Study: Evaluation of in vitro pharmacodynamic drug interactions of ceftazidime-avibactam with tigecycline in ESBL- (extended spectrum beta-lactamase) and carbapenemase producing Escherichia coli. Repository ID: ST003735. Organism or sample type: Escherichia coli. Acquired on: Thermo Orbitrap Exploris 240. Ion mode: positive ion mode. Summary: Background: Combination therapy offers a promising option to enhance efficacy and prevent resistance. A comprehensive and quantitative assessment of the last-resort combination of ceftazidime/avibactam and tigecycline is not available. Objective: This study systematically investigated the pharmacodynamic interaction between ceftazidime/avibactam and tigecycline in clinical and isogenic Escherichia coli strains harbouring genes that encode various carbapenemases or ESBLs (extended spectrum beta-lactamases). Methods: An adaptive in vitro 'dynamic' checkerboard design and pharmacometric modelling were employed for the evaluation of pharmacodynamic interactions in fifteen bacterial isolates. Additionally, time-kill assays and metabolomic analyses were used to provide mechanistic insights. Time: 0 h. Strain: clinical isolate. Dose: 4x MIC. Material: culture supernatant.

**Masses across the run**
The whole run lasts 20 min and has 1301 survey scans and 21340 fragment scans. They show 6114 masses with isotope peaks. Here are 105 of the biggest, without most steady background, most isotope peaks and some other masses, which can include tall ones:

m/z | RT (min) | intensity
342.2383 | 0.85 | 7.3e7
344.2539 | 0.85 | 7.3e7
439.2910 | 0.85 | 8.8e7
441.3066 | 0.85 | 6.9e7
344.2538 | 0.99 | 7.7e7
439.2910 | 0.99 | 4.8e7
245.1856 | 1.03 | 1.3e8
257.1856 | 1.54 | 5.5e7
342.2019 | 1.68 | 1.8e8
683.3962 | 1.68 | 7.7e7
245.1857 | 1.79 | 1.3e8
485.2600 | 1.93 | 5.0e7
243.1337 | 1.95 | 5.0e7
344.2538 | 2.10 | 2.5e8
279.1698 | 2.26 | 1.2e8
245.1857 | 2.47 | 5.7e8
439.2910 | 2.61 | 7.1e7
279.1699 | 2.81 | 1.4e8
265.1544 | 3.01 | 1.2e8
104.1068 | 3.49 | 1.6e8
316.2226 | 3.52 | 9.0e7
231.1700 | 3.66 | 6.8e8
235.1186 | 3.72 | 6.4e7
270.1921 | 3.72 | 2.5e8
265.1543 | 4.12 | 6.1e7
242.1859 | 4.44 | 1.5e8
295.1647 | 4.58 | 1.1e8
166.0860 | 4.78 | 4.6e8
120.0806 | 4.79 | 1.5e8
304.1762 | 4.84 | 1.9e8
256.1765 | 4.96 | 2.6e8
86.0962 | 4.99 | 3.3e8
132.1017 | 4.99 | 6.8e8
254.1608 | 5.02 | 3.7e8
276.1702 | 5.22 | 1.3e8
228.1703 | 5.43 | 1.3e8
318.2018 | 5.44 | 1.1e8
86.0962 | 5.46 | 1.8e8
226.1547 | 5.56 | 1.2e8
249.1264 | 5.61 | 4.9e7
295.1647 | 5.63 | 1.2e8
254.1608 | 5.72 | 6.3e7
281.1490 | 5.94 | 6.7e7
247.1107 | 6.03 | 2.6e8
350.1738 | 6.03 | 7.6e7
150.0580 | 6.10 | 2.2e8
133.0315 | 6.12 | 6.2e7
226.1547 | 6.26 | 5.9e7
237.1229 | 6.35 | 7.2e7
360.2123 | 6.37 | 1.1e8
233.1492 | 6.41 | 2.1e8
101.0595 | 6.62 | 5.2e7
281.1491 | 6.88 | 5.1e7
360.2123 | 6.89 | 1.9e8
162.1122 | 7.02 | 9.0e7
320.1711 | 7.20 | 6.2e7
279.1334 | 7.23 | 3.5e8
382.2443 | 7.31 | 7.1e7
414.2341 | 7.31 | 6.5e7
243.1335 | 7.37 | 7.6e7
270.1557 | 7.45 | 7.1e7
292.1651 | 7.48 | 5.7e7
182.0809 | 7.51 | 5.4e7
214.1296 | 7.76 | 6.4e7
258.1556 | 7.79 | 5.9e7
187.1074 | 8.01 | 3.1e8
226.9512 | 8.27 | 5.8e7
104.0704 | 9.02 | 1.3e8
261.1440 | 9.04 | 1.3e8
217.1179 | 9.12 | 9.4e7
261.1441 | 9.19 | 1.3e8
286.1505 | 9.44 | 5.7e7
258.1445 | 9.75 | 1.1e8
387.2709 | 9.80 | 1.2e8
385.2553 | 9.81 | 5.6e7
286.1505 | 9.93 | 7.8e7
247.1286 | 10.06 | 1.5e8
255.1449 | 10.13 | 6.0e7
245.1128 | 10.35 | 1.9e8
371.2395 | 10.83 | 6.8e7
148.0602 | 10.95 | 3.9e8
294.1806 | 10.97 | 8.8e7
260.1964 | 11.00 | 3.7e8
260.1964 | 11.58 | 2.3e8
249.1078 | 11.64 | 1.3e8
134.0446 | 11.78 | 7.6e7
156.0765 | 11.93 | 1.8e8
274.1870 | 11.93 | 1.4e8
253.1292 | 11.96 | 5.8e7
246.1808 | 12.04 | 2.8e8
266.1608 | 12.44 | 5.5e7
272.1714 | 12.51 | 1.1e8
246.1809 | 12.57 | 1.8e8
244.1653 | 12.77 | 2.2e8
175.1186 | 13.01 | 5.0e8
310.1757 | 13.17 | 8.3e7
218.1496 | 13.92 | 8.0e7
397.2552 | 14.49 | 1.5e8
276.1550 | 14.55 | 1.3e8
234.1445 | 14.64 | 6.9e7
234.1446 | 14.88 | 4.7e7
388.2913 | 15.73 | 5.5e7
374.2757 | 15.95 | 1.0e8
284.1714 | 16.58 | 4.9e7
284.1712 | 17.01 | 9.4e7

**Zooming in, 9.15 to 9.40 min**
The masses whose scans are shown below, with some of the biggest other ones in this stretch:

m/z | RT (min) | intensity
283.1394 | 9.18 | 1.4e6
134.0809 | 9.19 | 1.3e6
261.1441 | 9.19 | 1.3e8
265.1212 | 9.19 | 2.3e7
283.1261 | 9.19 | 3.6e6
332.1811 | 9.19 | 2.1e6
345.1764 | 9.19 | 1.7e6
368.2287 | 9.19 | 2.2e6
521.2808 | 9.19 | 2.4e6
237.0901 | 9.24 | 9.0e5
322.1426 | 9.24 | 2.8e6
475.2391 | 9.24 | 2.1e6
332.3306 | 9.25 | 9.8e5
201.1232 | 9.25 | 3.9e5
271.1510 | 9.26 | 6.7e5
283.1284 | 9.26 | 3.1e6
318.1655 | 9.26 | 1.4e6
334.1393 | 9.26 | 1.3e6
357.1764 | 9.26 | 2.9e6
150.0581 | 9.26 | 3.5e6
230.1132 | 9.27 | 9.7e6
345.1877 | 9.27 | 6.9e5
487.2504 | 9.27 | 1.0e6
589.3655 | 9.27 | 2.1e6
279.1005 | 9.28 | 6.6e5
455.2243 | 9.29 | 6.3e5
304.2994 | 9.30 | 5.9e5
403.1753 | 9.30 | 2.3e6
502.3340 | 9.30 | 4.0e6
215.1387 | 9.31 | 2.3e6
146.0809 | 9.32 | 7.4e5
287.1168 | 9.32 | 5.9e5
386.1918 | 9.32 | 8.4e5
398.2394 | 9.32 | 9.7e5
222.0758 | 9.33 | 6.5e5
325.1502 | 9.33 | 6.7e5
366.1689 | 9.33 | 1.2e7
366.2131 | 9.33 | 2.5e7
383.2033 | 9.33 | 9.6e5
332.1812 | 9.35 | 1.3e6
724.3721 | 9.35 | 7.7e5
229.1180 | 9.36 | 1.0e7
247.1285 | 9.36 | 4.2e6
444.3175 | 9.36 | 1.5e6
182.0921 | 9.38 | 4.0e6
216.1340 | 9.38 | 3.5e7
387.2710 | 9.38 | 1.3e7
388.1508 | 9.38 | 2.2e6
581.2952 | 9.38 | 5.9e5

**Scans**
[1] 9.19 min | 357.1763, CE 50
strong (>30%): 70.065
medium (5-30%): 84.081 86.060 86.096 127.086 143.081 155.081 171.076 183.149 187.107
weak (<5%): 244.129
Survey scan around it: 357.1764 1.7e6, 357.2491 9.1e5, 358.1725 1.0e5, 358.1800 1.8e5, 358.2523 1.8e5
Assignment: Ion C15H25N4O6+, likely [M+H]+ of C15H24N4O6; structure open. (p = 1.00).
Assigned peaks: 70.065 = C4H8N+; 84.081 = C5H10N+; 86.060 = C4H8NO+; 86.096 = C5H12N+; 127.086 = C6H11N2O+; 143.081 = C6H11N2O2+; 155.081 = C7H11N2O2+; 171.076 = C7H11N2O3+ (C8H14N2O3 lost); 183.149 = C10H19N2O+ (C5H6N2O5 lost); 187.107 = C8H15N2O3+ (C7H10N2O3 lost); 244.129 = C10H18N3O4+ (C5H7NO2 lost)
Possible structures for C15H24N4O6 [M+H]+ (probability): 18% CC(NC(=O)C1CCCN1C(=O)CNC(=O)C1CC(O)CN1)C(=O)O (in silico); 82% other

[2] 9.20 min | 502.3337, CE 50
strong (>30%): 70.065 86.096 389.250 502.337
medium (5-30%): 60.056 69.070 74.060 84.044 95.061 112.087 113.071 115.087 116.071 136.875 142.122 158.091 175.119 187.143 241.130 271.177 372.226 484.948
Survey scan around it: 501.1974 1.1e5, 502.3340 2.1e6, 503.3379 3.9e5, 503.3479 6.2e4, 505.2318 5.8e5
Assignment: Ion C22H44N7O6+, likely [M+H]+ of C22H43N7O6; structure open. (p = 0.99).
Assigned peaks: 69.070 = C5H9+; 70.065 = C4H8N+; 74.060 = C3H8NO+; 84.044 = C4H6NO+; 86.096 = C5H12N+; 95.061 = C5H7N2+; 112.087 = C5H10N3+; 113.071 = C5H9N2O+; 115.087 = C5H11N2O+; 116.071 = C5H10NO2+; 142.122 = C8H16NO+; 175.119 = C6H15N4O2+; 241.130 = C10H17N4O3+; 271.177 = C12H23N4O3+; 389.250 = C16H33N6O5+ (C6H11NO lost); 502.337 = C22H44N7O6+ precursor

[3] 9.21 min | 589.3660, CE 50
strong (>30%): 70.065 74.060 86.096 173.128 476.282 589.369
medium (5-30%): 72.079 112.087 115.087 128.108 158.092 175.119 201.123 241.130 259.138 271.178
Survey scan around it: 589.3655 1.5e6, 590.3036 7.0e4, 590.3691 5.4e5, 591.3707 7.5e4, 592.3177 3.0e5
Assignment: Ion C25H49N8O8+, likely [M+H]+ of C25H48N8O8; structure open. (p = 0.98). Class: Carboxylic acids and derivatives.
Assigned peaks: 70.065 = C4H8N+; 74.060 = C3H8NO+; 86.096 = C5H12N+; 112.087 = C5H10N3+; 115.087 = C5H11N2O+; 128.108 = C7H14NO+; 158.092 = C6H12N3O2+; 173.128 = C8H17N2O2+; 175.119 = C6H15N4O2+; 201.123 = C9H17N2O3+; 259.138 = C8H17N7O3+•; 476.282 = C19H38N7O7+ (C6H11NO lost); 589.369 = C25H49N8O8+ precursor

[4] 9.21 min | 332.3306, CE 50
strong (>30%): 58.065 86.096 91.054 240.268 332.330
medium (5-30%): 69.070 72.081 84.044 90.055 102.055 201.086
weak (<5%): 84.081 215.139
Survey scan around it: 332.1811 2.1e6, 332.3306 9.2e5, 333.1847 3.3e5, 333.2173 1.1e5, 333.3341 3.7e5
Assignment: Benzyl-dimethyl-tetradecylammonium, CCCCCCCCCCCCCC[N+](C)(C)Cc1ccccc1 or a close isomer (C23H42N, [M]+). (p = 0.93). Class: Benzene and substituted derivatives.
Assigned peaks: 58.065 = C3H8N+; 69.070 = C5H9+; 72.081 = C4H10N+; 84.081 = C5H10N+; 86.096 = C5H12N+; 91.054 = C7H7+; 240.268 = C16H34N+ (C7H8 lost); 332.330 = C23H42N+ precursor

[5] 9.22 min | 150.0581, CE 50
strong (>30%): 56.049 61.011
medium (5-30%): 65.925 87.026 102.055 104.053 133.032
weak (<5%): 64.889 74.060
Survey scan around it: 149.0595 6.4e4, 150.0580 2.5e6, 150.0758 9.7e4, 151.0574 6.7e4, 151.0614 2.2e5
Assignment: [M+H]+ of Methionine (C5H11NO2S); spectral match. CSCCC(N)C(=O)O. (Organic acids and derivatives / Carboxylic acids and derivatives).
Assigned peaks: 56.049 = C3H6N+ (C2H6O2S lost); 61.011 = C2H5S+ (C3H7NO2 lost); 74.060 = C3H8NO+ (C2H4OS lost); 87.026 = C4H7S+ (CH5NO2 lost); 102.055 = C4H8NO2+ (CH4S lost); 104.053 = C4H10NS+ (CH2O2 lost); 133.032 = C5H9O2S+ (NH3 lost)

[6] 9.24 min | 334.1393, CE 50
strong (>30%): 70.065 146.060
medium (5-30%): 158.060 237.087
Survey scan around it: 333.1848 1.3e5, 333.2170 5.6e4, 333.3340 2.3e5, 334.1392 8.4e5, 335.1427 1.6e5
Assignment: Ion C16H20N3O5+, likely [M+H]+ of C16H19N3O5; structure open. (p = 0.87).
Assigned peaks: 70.065 = C4H8N+; 146.060 = C9H8NO+ (C7H12N2O4 lost); 158.060 = C10H8NO+ (C6H12N2O4 lost); 237.087 = C11H13N2O4+ (C5H7NO lost)
Possible structures for C16H19N3O5 [M+H]+ (probability): 16% O=C(O)C(CC1(O)C(=O)Nc2ccccc21)NC(=O)C1CCCN1 (in silico); 84% other

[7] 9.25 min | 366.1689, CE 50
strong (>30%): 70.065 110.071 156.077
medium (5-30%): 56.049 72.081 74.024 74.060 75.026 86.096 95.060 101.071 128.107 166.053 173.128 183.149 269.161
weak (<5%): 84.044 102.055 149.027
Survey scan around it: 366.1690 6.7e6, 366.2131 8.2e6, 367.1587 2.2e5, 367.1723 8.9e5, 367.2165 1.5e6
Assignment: Ion C14H28N3O6S+, likely [M+H]+ of C14H27N3O6S; structure open. (p = 0.98). Class: Polypeptides.
Assigned peaks: 56.049 = C3H6N+; 70.065 = C4H8N+; 72.081 = C4H10N+; 74.024 = C2H4NO2+; 74.060 = C3H8NO+; 84.044 = C4H6NO+; 86.096 = C5H12N+; 95.060 = C5H7N2+; 101.071 = C4H9N2O+; 102.055 = C4H8NO2+; 110.071 = C5H8N3+; 128.107 = C7H14NO+; 149.027 = C5H9O3S+; 156.077 = C6H10N3O2+; 166.053 = C5H12NO3S+; 173.128 = C8H17N2O2+ (C6H11NO4S lost); 183.149 = C10H19N2O+ (C4H9NO5S lost)
Possible structures for C14H27N3O6S [M+H]+ (probability): 18% CC(C)C(NC(=O)C(N)C(C)O)C(=O)NC(CCS(C)=O)C(=O)O (in silico); 82% other

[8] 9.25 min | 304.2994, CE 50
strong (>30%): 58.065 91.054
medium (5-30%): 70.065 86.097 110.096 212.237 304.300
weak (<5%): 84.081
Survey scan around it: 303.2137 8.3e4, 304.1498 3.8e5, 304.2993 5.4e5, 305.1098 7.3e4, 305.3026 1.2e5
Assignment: Ion formula C21H38N+; adduct and structure open. (p = 1.00). Class: Benzene and substituted derivatives.
Assigned peaks: 58.065 = C3H8N+; 70.065 = C4H8N+; 84.081 = C5H10N+; 86.097 = C5H12N+; 91.054 = C7H7+; 110.096 = C7H12N+ (C14H26 lost); 212.237 = C14H30N+ (C7H8 lost); 304.300 = C21H38N+ precursor

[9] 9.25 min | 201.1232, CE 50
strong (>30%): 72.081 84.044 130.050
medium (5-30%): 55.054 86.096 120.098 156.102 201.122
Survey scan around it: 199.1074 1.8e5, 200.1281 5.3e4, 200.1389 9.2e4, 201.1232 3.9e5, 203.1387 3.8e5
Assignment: Ion formula C9H17N2O3+; adduct and structure open. (p = 0.98). Class: Carboxylic acids and derivatives.
Assigned peaks: 55.054 = C4H7+ (C5H10N2O3 lost); 72.081 = C4H10N+ (C5H7NO3 lost); 84.044 = C4H6NO+ (C5H11NO2 lost); 86.096 = C5H12N+ (C4H5NO3 lost); 130.050 = C5H8NO3+ (C4H9N lost); 156.102 = C8H14NO2+ (CH3NO lost); 201.122 = C9H17N2O3+ precursor

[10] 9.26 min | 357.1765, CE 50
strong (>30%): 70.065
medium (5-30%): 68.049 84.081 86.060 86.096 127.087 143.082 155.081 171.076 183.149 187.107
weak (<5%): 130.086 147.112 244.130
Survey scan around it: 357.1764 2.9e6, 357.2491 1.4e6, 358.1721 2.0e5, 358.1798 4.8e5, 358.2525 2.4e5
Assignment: Ion C15H25N4O6+, likely [M+H]+ of C15H24N4O6; structure open. (p = 1.00).
Assigned peaks: 68.049 = C4H6N+; 70.065 = C4H8N+; 84.081 = C5H10N+; 86.060 = C4H8NO+; 86.096 = C5H12N+; 127.087 = C6H11N2O+; 130.086 = C6H12NO2+; 143.082 = C6H11N2O2+; 147.112 = C6H15N2O2+; 155.081 = C7H11N2O2+; 171.076 = C7H11N2O3+ (C8H14N2O3 lost); 183.149 = C10H19N2O+ (C5H6N2O5 lost); 187.107 = C8H15N2O3+ (C7H10N2O3 lost)
Possible structures for C15H24N4O6 [M+H]+ (probability): 18% CC(NC(=O)C1CCCN1C(=O)CNC(=O)C1CC(O)CN1)C(=O)O (in silico); 82% other

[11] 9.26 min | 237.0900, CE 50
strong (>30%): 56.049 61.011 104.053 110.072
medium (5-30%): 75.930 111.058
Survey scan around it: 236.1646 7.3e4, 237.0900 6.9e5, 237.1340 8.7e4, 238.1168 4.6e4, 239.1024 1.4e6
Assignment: Ion C8H17N2O4S+, likely [M+H]+ of C8H16N2O4S; structure open. (p = 0.98).
Assigned peaks: 56.049 = C3H6N+ (C5H11NO4S lost); 61.011 = C2H5S+ (C6H12N2O4 lost); 104.053 = C4H10NS+ (C4H7NO4 lost)
Possible structures for C8H16N2O4S [M+H]+ (probability): 46% CSCCC(N)C(=O)NC(CO)C(=O)O; 54% other

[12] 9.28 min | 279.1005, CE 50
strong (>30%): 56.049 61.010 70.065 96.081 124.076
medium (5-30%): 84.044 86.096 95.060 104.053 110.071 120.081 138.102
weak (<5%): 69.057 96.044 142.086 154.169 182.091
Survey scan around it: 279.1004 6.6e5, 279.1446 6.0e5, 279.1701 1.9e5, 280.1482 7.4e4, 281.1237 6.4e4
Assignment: Ion C10H19N2O5S+, likely [M+H]+ of C10H18N2O5S; structure open. (p = 0.92). Class: Carboxylic acids and derivatives.
Assigned peaks: 56.049 = C3H6N+; 61.010 = C2H5S+; 70.065 = C4H8N+; 84.044 = C4H6NO+ (C6H13NO4S lost); 86.096 = C5H12N+ (C5H7NO5S lost); 95.060 = C5H7N2+ (C5H12O5S lost); 96.044 = C5H6NO+ (C5H13NO4S lost); 96.081 = C6H10N+ (C4H9NO5S lost); 104.053 = C4H10NS+ (C6H9NO5 lost); 120.081 = C8H10N+; 124.076 = C7H10NO+ (C3H9NO4S lost); 142.086 = C7H12NO2+ (C3H7NO3S lost)
Possible structures for C10H18N2O5S [M+H]+ (probability): 11% Met-Glu, CSCCC(N)C(=O)NC(CCC(=O)O)C(=O)O; 5% gamma-Glutamylmethionine, CSCCC(NC(=O)CCC(N)C(=O)O)C(=O)O; 84% other

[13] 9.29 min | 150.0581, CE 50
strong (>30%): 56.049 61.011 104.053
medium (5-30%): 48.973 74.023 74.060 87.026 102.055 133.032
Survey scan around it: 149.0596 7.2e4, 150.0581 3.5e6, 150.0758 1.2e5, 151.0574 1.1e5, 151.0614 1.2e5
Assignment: C5H11NO2S, seen as [M+H]+. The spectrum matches Methionine, OC(=O)C(N)CCSC (MSI level 2). Belongs to Carboxylic acids and derivatives.
Assigned peaks: 56.049 = C3H6N+ (C2H6O2S lost); 61.011 = C2H5S+ (C3H7NO2 lost); 74.023 = C2H4NO2+ (C3H8S lost); 74.060 = C3H8NO+ (C2H4OS lost); 87.026 = C4H7S+ (CH5NO2 lost); 102.055 = C4H8NO2+ (CH4S lost); 104.053 = C4H10NS+ (CH2O2 lost); 133.032 = C5H9O2S+ (NH3 lost)

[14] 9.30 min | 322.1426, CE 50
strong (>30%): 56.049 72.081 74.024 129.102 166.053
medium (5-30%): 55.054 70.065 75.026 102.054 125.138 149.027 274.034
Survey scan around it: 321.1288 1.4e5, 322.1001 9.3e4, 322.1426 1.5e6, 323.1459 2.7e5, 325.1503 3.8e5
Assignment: Ion C12H24N3O5S+, likely [M+H]+ of C12H23N3O5S; structure open. (p = 0.99). Class: Polypeptides.
Assigned peaks: 55.054 = C4H7+; 56.049 = C3H6N+; 70.065 = C4H8N+; 72.081 = C4H10N+; 74.024 = C2H4NO2+; 102.054 = C4H8NO2+; 129.102 = C6H13N2O+ (C6H11NO4S lost); 149.027 = C5H9O3S+ (C7H15N3O2 lost); 166.053 = C5H12NO3S+ (C7H12N2O2 lost)
Possible structures for C12H23N3O5S [M+H]+ (probability): 11% CC(C)C(NC(=O)CN)C(=O)NC(CCS(C)=O)C(=O)O (in silico); 3% CC(C)C(N)C(=O)NCC(=O)NC(CCS(C)=O)C(=O)O (in silico); 86% other

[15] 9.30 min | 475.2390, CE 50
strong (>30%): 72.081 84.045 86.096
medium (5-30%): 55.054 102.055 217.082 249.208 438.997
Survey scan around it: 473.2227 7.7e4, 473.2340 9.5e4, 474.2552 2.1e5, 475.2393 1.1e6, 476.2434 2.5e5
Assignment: Ion C20H35N4O9+, likely [M+H]+ of C20H34N4O9; structure open. (p = 0.96). Class: Polypeptides.
Assigned peaks: 55.054 = C4H7+; 72.081 = C4H10N+; 84.045 = C4H6NO+; 86.096 = C5H12N+; 102.055 = C4H8NO2+; 217.082 = C8H13N2O5+; 249.208 = C14H25N4+

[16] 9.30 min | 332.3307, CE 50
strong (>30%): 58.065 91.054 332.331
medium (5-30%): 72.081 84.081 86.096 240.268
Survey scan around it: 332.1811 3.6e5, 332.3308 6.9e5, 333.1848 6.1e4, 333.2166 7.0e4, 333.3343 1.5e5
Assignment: Ion formula C23H42N+; adduct and structure open. (p = 1.00). Class: Benzene and substituted derivatives.
Assigned peaks: 58.065 = C3H8N+; 72.081 = C4H10N+; 84.081 = C5H10N+; 86.096 = C5H12N+; 91.054 = C7H7+; 240.268 = C16H34N+ (C7H8 lost); 332.331 = C23H42N+ precursor

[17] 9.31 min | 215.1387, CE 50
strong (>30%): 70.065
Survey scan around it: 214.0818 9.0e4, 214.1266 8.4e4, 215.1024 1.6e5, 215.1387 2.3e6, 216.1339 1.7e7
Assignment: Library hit: H-Pro-Val-OH; C10H18N2O3; [M+H]+; CC(C)C(NC(=O)C1CCCN1)C(=O)O.
Assigned peaks: 70.065 = C4H8N+ pyrrolinium (proline/pyrrolidine immonium)

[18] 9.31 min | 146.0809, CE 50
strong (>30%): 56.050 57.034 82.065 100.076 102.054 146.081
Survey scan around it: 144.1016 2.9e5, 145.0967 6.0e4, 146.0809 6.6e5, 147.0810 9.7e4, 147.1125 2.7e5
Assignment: Ion C6H12NO3+, likely [M+H]+ of C6H11NO3; structure open. (p = 0.84).
Assigned peaks: 56.050 = C3H6N+ (C3H6O3 lost); 57.034 = C3H5O+ (C3H7NO2 lost); 82.065 = C5H8N+ (CH2O2 + H2O lost); 100.076 = C5H10NO+ (CH2O2 lost); 102.054 = C4H8NO2+ (C2H4O lost); 146.081 = C6H12NO3+ precursor

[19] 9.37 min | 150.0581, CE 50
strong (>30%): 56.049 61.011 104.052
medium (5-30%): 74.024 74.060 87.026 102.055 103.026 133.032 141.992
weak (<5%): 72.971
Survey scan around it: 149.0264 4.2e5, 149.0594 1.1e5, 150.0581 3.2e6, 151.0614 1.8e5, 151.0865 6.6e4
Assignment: [M+H]+, C5H11NO2S, CSCCC(N)C(=O)O, Methionine [level 2].
Assigned peaks: 56.049 = C3H6N+ (C2H6O2S lost); 61.011 = C2H5S+ (C3H7NO2 lost); 74.024 = C2H4NO2+ (C3H8S lost); 74.060 = C3H8NO+ (C2H4OS lost); 87.026 = C4H7S+ (CH5NO2 lost); 102.055 = C4H8NO2+ (CH4S lost); 104.052 = C4H10NS+ (CH2O2 lost); 133.032 = C5H9O2S+ (NH3 lost)

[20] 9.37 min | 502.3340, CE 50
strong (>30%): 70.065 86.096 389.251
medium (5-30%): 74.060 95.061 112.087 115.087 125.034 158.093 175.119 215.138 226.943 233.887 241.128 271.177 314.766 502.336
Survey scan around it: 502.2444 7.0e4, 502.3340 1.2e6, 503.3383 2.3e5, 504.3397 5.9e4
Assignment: Ion C22H44N7O6+, likely [M+H]+ of C22H43N7O6; structure open. (p = 0.97).
Assigned peaks: 70.065 = C4H8N+; 74.060 = C3H8NO+; 86.096 = C5H12N+; 95.061 = C5H7N2+; 112.087 = C5H10N3+; 115.087 = C5H11N2O+; 125.034 = C5H5N2O2+; 158.093 = C6H12N3O2+; 175.119 = C6H15N4O2+; 241.128 = C8H15N7O2+•; 271.177 = C12H23N4O3+; 389.251 = C16H33N6O5+ (C6H11NO lost); 502.336 = C22H44N7O6+ precursor

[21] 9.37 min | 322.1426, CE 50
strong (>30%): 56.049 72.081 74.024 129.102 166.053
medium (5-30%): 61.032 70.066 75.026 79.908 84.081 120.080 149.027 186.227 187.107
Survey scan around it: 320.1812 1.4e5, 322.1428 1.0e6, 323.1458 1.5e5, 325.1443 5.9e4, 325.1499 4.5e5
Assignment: Ion C12H24N3O5S+, likely [M+H]+ of C12H23N3O5S; structure open. (p = 0.97). Class: Polypeptides.
Assigned peaks: 56.049 = C3H6N+; 70.066 = C4H8N+; 72.081 = C4H10N+; 74.024 = C2H4NO2+; 84.081 = C5H10N+; 120.080 = C8H10N+; 129.102 = C6H13N2O+ (C6H11NO4S lost); 149.027 = C5H9O3S+ (C7H15N3O2 lost); 166.053 = C5H12NO3S+ (C7H12N2O2 lost); 187.107 = C8H15N2O3+ (C4H9NO2S lost)
Possible structures for C12H23N3O5S [M+H]+ (probability): 11% CC(C)C(NC(=O)CN)C(=O)NC(CCS(C)=O)C(=O)O (in silico); 3% CC(C)C(N)C(=O)NCC(=O)NC(CCS(C)=O)C(=O)O (in silico); 86% other

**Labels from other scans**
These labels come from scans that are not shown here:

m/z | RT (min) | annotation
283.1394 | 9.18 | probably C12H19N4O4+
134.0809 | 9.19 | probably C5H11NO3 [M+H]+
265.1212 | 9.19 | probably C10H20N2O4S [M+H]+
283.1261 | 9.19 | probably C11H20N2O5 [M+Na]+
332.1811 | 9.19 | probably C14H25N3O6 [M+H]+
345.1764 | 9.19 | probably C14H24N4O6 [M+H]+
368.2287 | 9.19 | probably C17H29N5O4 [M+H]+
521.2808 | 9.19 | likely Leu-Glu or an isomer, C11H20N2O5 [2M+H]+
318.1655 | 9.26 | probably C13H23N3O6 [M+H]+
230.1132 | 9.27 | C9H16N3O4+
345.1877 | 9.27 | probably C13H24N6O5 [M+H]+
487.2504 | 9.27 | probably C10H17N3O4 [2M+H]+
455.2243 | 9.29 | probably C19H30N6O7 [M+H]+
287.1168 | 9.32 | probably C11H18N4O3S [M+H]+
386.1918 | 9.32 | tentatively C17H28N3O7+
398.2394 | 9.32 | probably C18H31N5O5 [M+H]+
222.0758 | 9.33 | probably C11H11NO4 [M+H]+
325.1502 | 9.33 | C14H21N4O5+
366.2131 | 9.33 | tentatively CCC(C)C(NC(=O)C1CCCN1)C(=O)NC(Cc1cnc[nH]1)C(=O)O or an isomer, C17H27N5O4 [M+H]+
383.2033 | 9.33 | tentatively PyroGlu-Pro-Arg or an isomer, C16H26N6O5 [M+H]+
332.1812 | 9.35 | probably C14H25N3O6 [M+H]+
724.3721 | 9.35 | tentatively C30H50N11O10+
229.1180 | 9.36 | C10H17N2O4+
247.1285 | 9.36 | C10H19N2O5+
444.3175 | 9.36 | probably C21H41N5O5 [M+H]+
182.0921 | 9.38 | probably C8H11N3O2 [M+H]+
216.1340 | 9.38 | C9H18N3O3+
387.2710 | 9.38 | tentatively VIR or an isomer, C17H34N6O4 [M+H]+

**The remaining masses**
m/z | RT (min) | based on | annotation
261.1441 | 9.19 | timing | probably [M+H]+ of the molecule that gives 521.2808 (likely Leu-Glu or an isomer)
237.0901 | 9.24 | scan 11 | probably C8H16N2O4S [M+H]+
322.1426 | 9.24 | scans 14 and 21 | probably C12H23N3O5S [M+H]+
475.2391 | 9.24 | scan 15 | probably C20H34N4O9 [M+H]+
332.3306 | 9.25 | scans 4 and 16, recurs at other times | Benzyl-dimethyl-tetradecylammonium or an isomer, C23H42N [M]+, usually a lab contaminant (perhaps background, or a peak's tail)
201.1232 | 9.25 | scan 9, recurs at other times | C9H17N2O3+ (perhaps background, or a peak's tail)
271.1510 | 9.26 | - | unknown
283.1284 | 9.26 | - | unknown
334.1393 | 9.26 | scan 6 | probably C16H19N3O5 [M+H]+
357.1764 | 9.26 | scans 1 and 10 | probably C15H24N4O6 [M+H]+
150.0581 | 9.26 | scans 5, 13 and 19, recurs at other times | putatively Methionine, C5H11NO2S [M+H]+ (perhaps background, or a peak's tail)
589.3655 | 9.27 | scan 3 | probably C25H48N8O8 [M+H]+
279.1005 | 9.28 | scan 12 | probably C10H18N2O5S [M+H]+
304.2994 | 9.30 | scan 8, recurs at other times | C21H38N+ (perhaps background, or a peak's tail)
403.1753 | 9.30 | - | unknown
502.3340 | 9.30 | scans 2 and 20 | probably C22H43N7O6 [M+H]+
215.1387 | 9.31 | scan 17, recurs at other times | putatively H-Pro-Val-OH, C10H18N2O3 [M+H]+ (perhaps background, or a peak's tail)
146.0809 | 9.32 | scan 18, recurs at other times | probably C6H11NO3 [M+H]+ (perhaps background, or a peak's tail)
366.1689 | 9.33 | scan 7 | probably C14H27N3O6S [M+H]+
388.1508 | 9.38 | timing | probably [M+Na]+ of the molecule that gives 366.1689 (C14H27N3O6S)
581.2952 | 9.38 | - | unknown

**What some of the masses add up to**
- At 9.19 min, 2 masses probably come from one molecule, likely Leu-Glu or an isomer (C11H20N2O5): 521.2808 [2M+H]+ and 261.1441 [M+H]+.
- At 9.33 min, 2 masses probably come from one molecule, C14H27N3O6S: 366.1689 [M+H]+ and 388.1508 [M+Na]+.